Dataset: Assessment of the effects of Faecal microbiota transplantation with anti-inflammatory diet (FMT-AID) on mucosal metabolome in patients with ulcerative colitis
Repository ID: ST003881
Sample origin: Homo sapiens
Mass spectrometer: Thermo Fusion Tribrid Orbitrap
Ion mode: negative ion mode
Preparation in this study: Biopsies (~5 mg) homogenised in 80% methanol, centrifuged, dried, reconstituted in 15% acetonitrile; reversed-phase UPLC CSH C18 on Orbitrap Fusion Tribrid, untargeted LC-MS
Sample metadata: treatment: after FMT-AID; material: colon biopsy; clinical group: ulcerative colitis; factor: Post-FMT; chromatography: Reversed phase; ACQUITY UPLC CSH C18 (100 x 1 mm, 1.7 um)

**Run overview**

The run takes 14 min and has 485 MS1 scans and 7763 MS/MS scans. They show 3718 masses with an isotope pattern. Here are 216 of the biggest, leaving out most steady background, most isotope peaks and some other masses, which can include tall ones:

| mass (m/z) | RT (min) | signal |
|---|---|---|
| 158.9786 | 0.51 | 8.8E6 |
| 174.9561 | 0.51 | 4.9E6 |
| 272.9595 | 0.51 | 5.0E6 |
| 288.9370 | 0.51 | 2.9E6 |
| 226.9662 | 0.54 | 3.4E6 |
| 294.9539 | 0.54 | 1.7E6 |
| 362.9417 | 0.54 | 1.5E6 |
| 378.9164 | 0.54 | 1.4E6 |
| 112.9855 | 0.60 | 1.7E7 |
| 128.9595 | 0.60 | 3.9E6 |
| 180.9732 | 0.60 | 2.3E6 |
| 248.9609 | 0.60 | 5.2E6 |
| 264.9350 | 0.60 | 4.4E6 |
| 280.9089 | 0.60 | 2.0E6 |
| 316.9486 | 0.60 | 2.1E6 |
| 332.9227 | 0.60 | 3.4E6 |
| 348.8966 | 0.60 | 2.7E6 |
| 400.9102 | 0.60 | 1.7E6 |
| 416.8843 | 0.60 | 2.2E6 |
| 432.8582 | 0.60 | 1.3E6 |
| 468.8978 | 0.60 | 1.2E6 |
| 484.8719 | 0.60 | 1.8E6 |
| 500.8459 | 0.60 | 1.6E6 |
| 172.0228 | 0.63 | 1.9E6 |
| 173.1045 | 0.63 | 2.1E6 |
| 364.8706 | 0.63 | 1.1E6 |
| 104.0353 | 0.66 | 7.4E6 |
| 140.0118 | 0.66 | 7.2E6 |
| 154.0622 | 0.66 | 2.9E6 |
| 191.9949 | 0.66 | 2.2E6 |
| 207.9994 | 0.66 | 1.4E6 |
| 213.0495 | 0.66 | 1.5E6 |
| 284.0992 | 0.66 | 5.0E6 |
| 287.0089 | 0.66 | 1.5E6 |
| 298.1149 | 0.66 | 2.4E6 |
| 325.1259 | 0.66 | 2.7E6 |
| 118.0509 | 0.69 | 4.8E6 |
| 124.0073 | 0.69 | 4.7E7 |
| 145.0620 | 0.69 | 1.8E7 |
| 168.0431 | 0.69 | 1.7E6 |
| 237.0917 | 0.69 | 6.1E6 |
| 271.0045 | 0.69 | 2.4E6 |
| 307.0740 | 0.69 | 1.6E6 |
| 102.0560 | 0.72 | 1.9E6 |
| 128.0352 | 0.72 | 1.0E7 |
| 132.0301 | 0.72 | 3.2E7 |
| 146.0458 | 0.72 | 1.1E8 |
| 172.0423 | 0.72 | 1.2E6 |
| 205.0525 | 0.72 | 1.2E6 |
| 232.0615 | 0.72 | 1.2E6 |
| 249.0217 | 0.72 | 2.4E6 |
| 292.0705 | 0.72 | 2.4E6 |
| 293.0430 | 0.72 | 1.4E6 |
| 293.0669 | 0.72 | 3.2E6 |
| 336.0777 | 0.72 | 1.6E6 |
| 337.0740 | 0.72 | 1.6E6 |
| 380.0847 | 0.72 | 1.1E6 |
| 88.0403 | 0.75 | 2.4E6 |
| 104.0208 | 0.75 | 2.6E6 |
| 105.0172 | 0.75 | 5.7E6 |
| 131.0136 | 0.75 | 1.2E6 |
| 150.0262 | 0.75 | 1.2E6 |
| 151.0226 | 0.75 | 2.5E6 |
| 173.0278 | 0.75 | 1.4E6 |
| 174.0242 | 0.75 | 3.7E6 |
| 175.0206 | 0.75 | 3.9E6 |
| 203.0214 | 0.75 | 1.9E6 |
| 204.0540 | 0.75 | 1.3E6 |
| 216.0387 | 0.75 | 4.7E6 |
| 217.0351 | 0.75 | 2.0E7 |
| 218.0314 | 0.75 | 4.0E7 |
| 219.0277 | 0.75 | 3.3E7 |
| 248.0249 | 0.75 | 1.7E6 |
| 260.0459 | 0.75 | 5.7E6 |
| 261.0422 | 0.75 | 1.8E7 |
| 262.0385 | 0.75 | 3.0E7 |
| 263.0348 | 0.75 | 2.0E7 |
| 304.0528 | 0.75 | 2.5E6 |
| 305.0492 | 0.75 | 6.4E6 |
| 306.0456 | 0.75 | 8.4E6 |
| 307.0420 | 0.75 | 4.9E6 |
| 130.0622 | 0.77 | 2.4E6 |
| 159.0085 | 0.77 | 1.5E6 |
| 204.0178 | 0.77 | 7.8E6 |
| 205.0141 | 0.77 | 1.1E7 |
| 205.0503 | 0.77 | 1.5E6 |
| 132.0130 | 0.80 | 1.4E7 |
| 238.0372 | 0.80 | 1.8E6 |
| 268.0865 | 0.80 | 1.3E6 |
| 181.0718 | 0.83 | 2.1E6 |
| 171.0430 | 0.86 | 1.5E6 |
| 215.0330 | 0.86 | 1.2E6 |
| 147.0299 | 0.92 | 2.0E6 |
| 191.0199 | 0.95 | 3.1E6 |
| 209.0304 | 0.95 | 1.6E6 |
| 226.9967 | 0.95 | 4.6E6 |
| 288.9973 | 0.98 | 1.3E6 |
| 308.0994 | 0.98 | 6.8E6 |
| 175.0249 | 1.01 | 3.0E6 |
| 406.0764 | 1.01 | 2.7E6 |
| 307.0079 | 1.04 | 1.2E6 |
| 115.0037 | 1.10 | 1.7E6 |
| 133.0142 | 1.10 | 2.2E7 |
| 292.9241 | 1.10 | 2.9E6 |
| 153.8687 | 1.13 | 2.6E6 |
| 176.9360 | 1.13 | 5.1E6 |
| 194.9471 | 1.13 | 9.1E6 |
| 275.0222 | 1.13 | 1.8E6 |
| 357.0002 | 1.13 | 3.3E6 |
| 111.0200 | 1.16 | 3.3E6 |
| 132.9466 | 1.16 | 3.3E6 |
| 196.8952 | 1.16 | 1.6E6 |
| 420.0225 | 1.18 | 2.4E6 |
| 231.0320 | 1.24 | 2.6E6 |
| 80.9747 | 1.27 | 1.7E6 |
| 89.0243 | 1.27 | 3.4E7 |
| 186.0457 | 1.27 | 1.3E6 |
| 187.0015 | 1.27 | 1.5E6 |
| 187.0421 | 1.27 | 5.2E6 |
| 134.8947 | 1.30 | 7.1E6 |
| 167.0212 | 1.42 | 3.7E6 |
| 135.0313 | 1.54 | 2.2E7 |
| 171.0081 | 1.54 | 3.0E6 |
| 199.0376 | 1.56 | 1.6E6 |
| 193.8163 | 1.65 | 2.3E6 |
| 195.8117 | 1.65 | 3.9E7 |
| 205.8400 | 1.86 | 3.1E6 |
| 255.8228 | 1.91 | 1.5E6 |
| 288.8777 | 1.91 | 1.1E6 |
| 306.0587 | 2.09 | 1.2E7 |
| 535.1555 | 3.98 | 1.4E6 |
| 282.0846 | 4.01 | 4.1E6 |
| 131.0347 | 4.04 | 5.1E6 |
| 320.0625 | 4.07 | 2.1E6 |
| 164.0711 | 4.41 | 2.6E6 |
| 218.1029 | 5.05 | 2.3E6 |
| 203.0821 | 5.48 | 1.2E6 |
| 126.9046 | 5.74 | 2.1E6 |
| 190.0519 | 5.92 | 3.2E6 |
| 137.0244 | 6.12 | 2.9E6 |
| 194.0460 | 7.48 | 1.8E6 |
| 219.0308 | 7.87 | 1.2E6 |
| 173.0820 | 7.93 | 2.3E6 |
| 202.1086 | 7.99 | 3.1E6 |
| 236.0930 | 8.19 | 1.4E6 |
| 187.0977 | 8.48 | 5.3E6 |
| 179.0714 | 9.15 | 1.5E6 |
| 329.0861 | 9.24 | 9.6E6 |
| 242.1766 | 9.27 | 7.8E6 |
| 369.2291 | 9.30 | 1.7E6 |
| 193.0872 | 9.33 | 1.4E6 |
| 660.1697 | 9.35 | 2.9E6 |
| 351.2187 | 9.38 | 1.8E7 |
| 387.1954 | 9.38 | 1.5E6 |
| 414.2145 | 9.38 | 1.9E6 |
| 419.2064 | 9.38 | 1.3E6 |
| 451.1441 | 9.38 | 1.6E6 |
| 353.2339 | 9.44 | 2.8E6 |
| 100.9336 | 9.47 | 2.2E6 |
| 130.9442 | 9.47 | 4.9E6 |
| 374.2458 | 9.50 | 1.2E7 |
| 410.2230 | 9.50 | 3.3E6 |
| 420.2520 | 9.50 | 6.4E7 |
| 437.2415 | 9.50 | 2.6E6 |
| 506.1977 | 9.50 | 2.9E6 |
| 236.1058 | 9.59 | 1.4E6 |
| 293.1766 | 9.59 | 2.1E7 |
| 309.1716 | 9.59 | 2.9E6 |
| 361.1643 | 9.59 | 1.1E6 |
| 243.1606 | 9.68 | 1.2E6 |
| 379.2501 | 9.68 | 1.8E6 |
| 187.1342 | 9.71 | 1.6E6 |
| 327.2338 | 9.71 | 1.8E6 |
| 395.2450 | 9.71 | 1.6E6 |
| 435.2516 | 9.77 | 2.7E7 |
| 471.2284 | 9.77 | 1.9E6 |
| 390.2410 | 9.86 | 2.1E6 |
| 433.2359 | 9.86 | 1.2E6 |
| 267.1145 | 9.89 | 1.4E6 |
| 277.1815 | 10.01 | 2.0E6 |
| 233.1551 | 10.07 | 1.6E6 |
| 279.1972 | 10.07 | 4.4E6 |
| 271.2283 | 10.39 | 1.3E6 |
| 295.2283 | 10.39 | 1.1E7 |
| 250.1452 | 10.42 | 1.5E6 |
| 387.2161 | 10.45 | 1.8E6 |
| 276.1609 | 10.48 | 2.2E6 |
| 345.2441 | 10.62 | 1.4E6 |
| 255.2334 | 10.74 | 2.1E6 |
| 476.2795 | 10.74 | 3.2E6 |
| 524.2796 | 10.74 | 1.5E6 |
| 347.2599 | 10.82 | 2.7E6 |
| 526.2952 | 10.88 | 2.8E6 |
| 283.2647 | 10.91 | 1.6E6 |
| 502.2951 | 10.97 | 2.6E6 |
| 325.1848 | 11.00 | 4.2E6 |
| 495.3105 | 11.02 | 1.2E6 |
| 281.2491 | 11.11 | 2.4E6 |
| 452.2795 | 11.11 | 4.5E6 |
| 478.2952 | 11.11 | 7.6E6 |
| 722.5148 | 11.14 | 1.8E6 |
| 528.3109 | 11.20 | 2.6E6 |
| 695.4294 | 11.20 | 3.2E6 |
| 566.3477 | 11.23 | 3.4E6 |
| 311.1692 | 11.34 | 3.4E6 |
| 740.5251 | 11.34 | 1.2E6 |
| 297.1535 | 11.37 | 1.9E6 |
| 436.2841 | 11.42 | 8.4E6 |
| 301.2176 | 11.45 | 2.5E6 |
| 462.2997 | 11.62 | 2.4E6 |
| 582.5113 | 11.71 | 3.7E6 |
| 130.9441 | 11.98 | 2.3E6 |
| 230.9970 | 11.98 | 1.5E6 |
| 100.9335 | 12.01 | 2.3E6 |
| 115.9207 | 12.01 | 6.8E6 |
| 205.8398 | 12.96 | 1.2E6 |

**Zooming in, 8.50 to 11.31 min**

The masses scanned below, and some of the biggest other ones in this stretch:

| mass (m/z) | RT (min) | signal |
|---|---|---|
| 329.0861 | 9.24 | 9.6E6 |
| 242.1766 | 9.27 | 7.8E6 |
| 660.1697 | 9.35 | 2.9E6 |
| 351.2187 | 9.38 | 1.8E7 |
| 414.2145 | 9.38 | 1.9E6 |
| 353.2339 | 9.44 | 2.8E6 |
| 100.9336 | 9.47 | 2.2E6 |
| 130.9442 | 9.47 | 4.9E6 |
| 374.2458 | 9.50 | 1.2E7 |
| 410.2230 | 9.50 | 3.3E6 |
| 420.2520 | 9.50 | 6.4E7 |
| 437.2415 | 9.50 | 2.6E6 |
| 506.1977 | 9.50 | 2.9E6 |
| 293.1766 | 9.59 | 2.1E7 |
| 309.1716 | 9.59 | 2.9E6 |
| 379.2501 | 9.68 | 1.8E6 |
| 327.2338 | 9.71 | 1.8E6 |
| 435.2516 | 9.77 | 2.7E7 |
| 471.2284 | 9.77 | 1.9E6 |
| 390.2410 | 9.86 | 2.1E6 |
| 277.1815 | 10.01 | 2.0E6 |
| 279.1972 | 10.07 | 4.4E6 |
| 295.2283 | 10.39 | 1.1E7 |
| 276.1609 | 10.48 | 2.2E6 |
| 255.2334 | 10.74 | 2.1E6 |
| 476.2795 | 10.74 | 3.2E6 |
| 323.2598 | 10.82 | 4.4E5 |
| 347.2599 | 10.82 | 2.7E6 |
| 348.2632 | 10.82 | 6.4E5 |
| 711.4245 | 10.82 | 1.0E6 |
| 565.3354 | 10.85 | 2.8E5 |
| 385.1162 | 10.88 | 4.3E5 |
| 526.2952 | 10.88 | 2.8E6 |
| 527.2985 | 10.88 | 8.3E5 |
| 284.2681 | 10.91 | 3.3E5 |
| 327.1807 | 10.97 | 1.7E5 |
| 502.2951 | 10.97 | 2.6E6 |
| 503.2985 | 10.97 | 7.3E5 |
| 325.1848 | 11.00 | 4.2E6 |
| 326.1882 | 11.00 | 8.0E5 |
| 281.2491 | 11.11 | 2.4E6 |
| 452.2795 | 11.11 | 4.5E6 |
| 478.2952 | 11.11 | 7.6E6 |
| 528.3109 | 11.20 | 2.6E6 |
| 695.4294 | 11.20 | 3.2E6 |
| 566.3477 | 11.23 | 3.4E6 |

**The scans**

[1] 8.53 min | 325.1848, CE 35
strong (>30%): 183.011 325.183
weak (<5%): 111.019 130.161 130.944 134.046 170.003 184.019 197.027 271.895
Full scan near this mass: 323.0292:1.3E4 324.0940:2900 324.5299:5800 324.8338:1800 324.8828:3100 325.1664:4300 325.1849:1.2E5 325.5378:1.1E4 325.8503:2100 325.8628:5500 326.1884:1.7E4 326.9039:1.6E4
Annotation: Ion C18H29O3S-, likely [M-H]- of C18H30O3S; structure open. Estimated probability 0.93. Class: Benzene and substituted derivatives. A better scan would help confirm this.
Peak formulas, by exact mass: 183.011: C8H7O3S- | 197.027: C9H9O3S- | 325.183: C18H29O3S- precursor
Chance of each structure for C18H30O3S [M-H]-: Dodecylbenzenesulfonic acid, CCCCCCCCCCCCc1ccc(S(=O)(=O)O)cc1, p=0.29 | 4-dodecan-2-ylbenzenesulfonic acid, CCCCCCCCCCC(C)c1ccc(S(=O)(=O)O)cc1, p=0.13 | 4-dodecan-3-ylbenzenesulfonic acid, CCCCCCCCCC(CC)c1ccc(S(=O)(=O)O)cc1, p=0.11 | 4-dodecan-4-ylbenzenesulfonic acid, CCCCCCCCC(CCC)c1ccc(S(=O)(=O)O)cc1, p=0.04 | 4-dodecan-6-ylbenzenesulfonic acid, CCCCCCC(CCCCC)c1ccc(S(=O)(=O)O)cc1, p=0.03 | something else, p=0.40

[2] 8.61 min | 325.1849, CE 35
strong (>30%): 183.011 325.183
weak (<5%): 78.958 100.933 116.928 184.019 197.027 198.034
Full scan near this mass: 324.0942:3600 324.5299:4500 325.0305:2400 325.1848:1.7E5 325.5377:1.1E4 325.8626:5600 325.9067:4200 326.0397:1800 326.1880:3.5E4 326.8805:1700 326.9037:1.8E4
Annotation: [M-H]- of C18H30O3S; a weak lead is 4-dodecan-6-ylbenzenesulfonic acid, CCCCCCC(CCCCC)c1ccc(S(=O)(=O)O)cc1 or something close to it. Estimated probability 0.52. Class: Benzene and substituted derivatives.
Peak formulas, by exact mass: 183.011: C8H7O3S- | 197.027: C9H9O3S- | 325.183: C18H29O3S- precursor

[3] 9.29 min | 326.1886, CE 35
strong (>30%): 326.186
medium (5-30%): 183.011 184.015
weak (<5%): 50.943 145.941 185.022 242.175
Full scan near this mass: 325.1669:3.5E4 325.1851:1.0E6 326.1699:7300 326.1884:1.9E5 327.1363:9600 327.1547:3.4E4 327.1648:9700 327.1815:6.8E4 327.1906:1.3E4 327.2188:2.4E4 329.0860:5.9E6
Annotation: [M-H]- of C18H30O3S; a weak lead is Dodecylbenzenesulfonic acid, CCCCCCCCCCCCc1ccc(S(=O)(=O)O)cc1 or something close to it. Estimated probability 0.56. Class: Benzene and substituted derivatives. The selected precursor is its M+1 isotope peak.

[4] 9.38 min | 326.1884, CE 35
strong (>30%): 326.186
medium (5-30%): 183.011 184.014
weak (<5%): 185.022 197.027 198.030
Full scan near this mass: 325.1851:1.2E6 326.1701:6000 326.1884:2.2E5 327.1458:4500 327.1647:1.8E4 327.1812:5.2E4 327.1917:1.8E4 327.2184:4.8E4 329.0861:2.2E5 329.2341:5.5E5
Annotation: Ion C18H29O3S-, likely [M-H]- of C18H30O3S; structure open. Estimated probability 0.93. Class: Benzene and substituted derivatives. The selected precursor is its M+1 isotope peak.

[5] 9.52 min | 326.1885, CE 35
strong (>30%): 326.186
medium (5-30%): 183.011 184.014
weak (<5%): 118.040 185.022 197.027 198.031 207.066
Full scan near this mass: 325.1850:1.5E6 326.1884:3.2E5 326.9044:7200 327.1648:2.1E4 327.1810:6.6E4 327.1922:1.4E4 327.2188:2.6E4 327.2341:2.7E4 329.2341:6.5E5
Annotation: Ion C18H29O3S-, likely [M-H]- of C18H30O3S; structure open. Estimated probability 0.93. Class: Benzene and substituted derivatives. The selected precursor is its M+1 isotope peak.

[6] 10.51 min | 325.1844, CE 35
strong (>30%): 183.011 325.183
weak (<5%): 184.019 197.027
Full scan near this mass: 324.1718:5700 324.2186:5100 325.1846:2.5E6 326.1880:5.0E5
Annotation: [M-H]- of C18H30O3S; a weak lead is 4-dodecan-6-ylbenzenesulfonic acid, CCCCCCC(CCCCC)c1ccc(S(=O)(=O)O)cc1 or something close to it. Estimated probability 0.52. Class: Benzene and substituted derivatives.
Peak formulas, by exact mass: 183.011: C8H7O3S- | 197.027: C9H9O3S- | 325.183: C18H29O3S- precursor

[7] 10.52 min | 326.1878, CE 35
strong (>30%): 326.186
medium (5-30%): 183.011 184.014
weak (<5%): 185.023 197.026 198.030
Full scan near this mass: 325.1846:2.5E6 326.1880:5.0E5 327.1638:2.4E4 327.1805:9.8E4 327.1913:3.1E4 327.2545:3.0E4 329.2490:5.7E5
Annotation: [M-H]- of C18H30O3S; a weak lead is 4-dodecan-6-ylbenzenesulfonic acid, CCCCCCC(CCCCC)c1ccc(S(=O)(=O)O)cc1 or something close to it. Estimated probability 0.51. Class: Benzene and substituted derivatives. The selected precursor is its M+1 isotope peak.

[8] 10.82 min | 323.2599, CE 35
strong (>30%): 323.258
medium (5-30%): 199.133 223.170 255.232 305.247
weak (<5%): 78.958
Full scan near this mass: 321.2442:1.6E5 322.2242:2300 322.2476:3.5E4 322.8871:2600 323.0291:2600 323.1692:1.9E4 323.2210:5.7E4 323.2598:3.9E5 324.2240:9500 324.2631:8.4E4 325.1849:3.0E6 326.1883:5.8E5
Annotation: Ion C20H35O3-, likely [M-H]- of C20H36O3; structure open. Estimated probability 0.98. Class: Fatty Acyls.
Peak formulas, by exact mass: 199.133: C11H19O3- | 223.170: C14H23O2- | 255.232: C16H31O2- loss of C4H4O | 305.247: C20H33O2- loss of H2O | 323.258: C20H35O3- precursor

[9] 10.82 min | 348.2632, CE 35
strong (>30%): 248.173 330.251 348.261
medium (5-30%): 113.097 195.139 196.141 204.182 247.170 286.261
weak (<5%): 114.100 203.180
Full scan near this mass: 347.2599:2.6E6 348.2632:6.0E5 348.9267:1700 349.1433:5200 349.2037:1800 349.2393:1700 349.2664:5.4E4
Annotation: Composition C22H35O3-; not identified further. The selected precursor is its M+1 isotope peak.

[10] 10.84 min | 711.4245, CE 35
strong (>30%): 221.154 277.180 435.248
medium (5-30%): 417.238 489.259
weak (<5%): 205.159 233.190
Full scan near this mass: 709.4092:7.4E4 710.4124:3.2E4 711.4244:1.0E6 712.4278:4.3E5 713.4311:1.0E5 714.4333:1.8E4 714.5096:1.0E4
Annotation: Ion C40H59N2O9-, likely [M-H]- of C40H60N2O9; structure open. Estimated probability 0.88. Class: Carboxylic acids and derivatives.
Peak formulas, by exact mass: 205.159: C14H21O- | 221.154: C14H21O2- | 233.190: C16H25O- | 277.180: C17H25O3- | 417.238: C23H33N2O5- | 435.248: C23H35N2O6- | 489.259: C26H37N2O7-
Chance of each structure for C40H60N2O9 [M-H]-: CC(C)(C)c1cc(CCC(=O)OCCNC(=O)C(=O)NCCOC(=O)CCc2cc(C(C)(C)C)c(O)c(C(C)(C)C)c2O)cc(C(C)(C)C)c1O (in silico), p=0.13 | CC(C)(C)c1cc(CCC(=O)OCCNC(=O)C(=O)NCCOC(=O)CCc2cc(C(C)(C)C)c(O)c(C(C)(C)CO)c2)cc(C(C)(C)C)c1O (in silico), p=0.07 | something else, p=0.80

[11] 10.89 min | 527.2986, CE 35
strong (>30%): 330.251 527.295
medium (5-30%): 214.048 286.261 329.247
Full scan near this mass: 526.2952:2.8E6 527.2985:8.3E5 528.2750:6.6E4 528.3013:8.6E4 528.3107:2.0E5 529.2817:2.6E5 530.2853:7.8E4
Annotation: Composition C27H45NO7P-; not identified further. The selected precursor is its M+1 isotope peak.

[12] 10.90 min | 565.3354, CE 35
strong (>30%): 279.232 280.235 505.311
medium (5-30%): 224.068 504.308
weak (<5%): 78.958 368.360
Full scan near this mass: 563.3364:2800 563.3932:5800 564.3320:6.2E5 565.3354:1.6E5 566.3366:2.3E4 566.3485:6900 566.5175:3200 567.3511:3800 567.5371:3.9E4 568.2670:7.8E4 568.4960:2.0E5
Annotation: Composition C27H51NO9P-; not identified further. The selected precursor is its M+1 isotope peak.

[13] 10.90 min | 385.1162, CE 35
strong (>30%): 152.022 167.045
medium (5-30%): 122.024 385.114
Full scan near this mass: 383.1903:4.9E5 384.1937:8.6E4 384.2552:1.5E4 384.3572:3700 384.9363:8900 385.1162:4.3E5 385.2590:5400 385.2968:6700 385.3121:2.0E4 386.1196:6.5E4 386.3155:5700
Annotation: Tentative composition C18H17N4O6-. Estimated probability 0.66.
Peak formulas, by exact mass: 122.024: C6H4NO2- | 152.022: C6H4N2O3-• | 167.045: C7H7N2O3- | 385.114: C18H17N4O6- precursor
Chance of each structure for C18H18N4O6 [M-H]-: COc1ccc([N+](=O)[O-])cc1NC(=O)NCN1C(=O)C2C3C=CC(C3)C2C1=O, p=0.11 | something else, p=0.89

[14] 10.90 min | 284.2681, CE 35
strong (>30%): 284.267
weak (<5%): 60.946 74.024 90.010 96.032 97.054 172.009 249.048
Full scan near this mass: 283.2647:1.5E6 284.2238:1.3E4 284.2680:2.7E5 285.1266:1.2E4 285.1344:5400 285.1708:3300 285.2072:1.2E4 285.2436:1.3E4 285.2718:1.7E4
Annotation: Tentative composition C18H35O2-. The selected precursor is its M+1 isotope peak.

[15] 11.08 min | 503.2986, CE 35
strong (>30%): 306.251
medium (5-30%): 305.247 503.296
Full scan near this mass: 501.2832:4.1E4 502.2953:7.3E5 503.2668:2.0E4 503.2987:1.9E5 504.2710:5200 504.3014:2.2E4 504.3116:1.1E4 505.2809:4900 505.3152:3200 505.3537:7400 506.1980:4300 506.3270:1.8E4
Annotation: Composition C25H45NO7P-; not identified further. The selected precursor is its M+1 isotope peak.

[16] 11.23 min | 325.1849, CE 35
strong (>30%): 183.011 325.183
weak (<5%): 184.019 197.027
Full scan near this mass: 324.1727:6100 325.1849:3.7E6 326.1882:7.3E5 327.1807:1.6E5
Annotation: [M-H]- of C18H30O3S; a weak lead is 4-dodecan-6-ylbenzenesulfonic acid, CCCCCCC(CCCCC)c1ccc(S(=O)(=O)O)cc1 or something close to it. Estimated probability 0.52. Class: Benzene and substituted derivatives.
Peak formulas, by exact mass: 183.011: C8H7O3S- | 197.027: C9H9O3S- | 325.183: C18H29O3S- precursor

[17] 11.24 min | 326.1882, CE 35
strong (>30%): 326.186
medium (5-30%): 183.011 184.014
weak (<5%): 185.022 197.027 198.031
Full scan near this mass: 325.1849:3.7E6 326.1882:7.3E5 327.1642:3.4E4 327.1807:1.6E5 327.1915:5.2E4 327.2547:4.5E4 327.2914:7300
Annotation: [M-H]- of C18H30O3S; a weak lead is 4-dodecan-6-ylbenzenesulfonic acid, CCCCCCC(CCCCC)c1ccc(S(=O)(=O)O)cc1 or something close to it. Estimated probability 0.51. Class: Benzene and substituted derivatives. The selected precursor is its M+1 isotope peak.

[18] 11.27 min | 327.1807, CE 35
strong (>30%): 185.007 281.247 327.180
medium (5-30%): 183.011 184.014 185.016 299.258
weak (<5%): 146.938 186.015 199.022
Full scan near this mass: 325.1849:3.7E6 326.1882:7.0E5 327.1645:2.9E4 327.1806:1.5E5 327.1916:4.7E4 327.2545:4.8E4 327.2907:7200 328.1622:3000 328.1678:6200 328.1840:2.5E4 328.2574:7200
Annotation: Tentative composition C18H29O3S-. The selected precursor is its M+2 isotope peak.

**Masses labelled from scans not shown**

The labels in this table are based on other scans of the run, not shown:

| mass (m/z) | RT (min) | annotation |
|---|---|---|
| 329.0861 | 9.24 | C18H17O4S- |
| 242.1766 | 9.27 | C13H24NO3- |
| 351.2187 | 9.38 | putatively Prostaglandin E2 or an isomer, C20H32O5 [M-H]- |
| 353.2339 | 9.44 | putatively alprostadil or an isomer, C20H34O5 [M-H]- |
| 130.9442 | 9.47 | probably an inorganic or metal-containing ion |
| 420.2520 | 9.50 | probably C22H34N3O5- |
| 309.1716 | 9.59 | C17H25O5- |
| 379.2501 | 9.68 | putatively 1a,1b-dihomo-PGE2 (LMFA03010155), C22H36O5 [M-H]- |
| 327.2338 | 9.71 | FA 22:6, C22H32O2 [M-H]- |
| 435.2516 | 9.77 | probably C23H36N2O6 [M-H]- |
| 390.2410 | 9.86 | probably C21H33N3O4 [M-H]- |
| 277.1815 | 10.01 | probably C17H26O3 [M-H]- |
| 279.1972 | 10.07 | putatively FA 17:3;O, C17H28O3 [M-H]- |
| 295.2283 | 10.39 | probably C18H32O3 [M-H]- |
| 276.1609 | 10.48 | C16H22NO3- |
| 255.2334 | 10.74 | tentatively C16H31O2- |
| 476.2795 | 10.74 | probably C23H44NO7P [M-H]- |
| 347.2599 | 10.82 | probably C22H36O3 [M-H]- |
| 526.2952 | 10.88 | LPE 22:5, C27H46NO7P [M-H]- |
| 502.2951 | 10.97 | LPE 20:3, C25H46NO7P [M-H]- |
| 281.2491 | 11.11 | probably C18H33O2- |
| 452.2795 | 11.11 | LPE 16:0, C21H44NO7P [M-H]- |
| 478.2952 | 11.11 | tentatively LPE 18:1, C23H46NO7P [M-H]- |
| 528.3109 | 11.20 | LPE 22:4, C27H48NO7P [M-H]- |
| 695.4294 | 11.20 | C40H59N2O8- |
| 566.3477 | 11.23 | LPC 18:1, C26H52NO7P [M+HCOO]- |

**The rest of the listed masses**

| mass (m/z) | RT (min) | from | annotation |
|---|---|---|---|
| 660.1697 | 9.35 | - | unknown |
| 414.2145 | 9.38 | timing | probably [M+NO3]- of the molecule that gives 351.2187 (putatively Prostaglandin E2 or an isomer) |
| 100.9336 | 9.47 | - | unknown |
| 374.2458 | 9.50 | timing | probably [M-H]- of the molecule that gives 420.2520 (C21H33N3O3) |
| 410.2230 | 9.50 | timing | probably [M+Cl]- of the molecule that gives 420.2520 (C21H33N3O3) |
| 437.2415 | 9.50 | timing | probably [M+NO3]- of the molecule that gives 420.2520 (C21H33N3O3) |
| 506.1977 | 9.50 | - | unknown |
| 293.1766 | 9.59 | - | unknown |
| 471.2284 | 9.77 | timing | probably [M+Cl]- of the molecule that gives 435.2516 (C23H36N2O6) |
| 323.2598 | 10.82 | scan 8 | probably C20H36O3 [M-H]- |
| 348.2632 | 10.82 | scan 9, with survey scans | probably an isotope peak of 347.2599 |
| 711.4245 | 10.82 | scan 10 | probably C40H60N2O9 [M-H]- |
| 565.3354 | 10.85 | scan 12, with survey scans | probably an isotope peak of 564.3321 |
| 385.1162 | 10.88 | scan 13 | tentatively C18H17N4O6- |
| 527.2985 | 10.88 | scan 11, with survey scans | probably an isotope peak of 526.2952 |
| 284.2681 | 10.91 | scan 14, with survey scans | probably an isotope peak of 283.2647 |
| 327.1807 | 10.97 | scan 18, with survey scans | probably an isotope peak of 325.1848 |
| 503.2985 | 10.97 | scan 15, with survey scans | probably an isotope peak of 502.2951 |
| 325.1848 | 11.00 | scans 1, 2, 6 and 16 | tentatively 4-dodecan-6-ylbenzenesulfonic acid or an isomer, C18H30O3S [M-H]-, usually a lab contaminant |
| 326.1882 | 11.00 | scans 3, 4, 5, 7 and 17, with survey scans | probably an isotope peak of 325.1848 |

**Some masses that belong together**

- At 9.38 min, 2 masses probably come from one molecule, putatively Prostaglandin E2 or an isomer (C20H32O5): 351.2187 [M-H]- and 414.2145 [M+NO3]-.
- At 9.50 min, 4 masses probably come from one molecule, C21H33N3O3: 420.2520 [M+HCOO]-, 374.2458 [M-H]-, 410.2230 [M+Cl]- and 437.2415 [M+NO3]-.
- At 9.77 min, 2 masses probably come from one molecule, C23H36N2O6: 435.2516 [M-H]- and 471.2284 [M+Cl]-.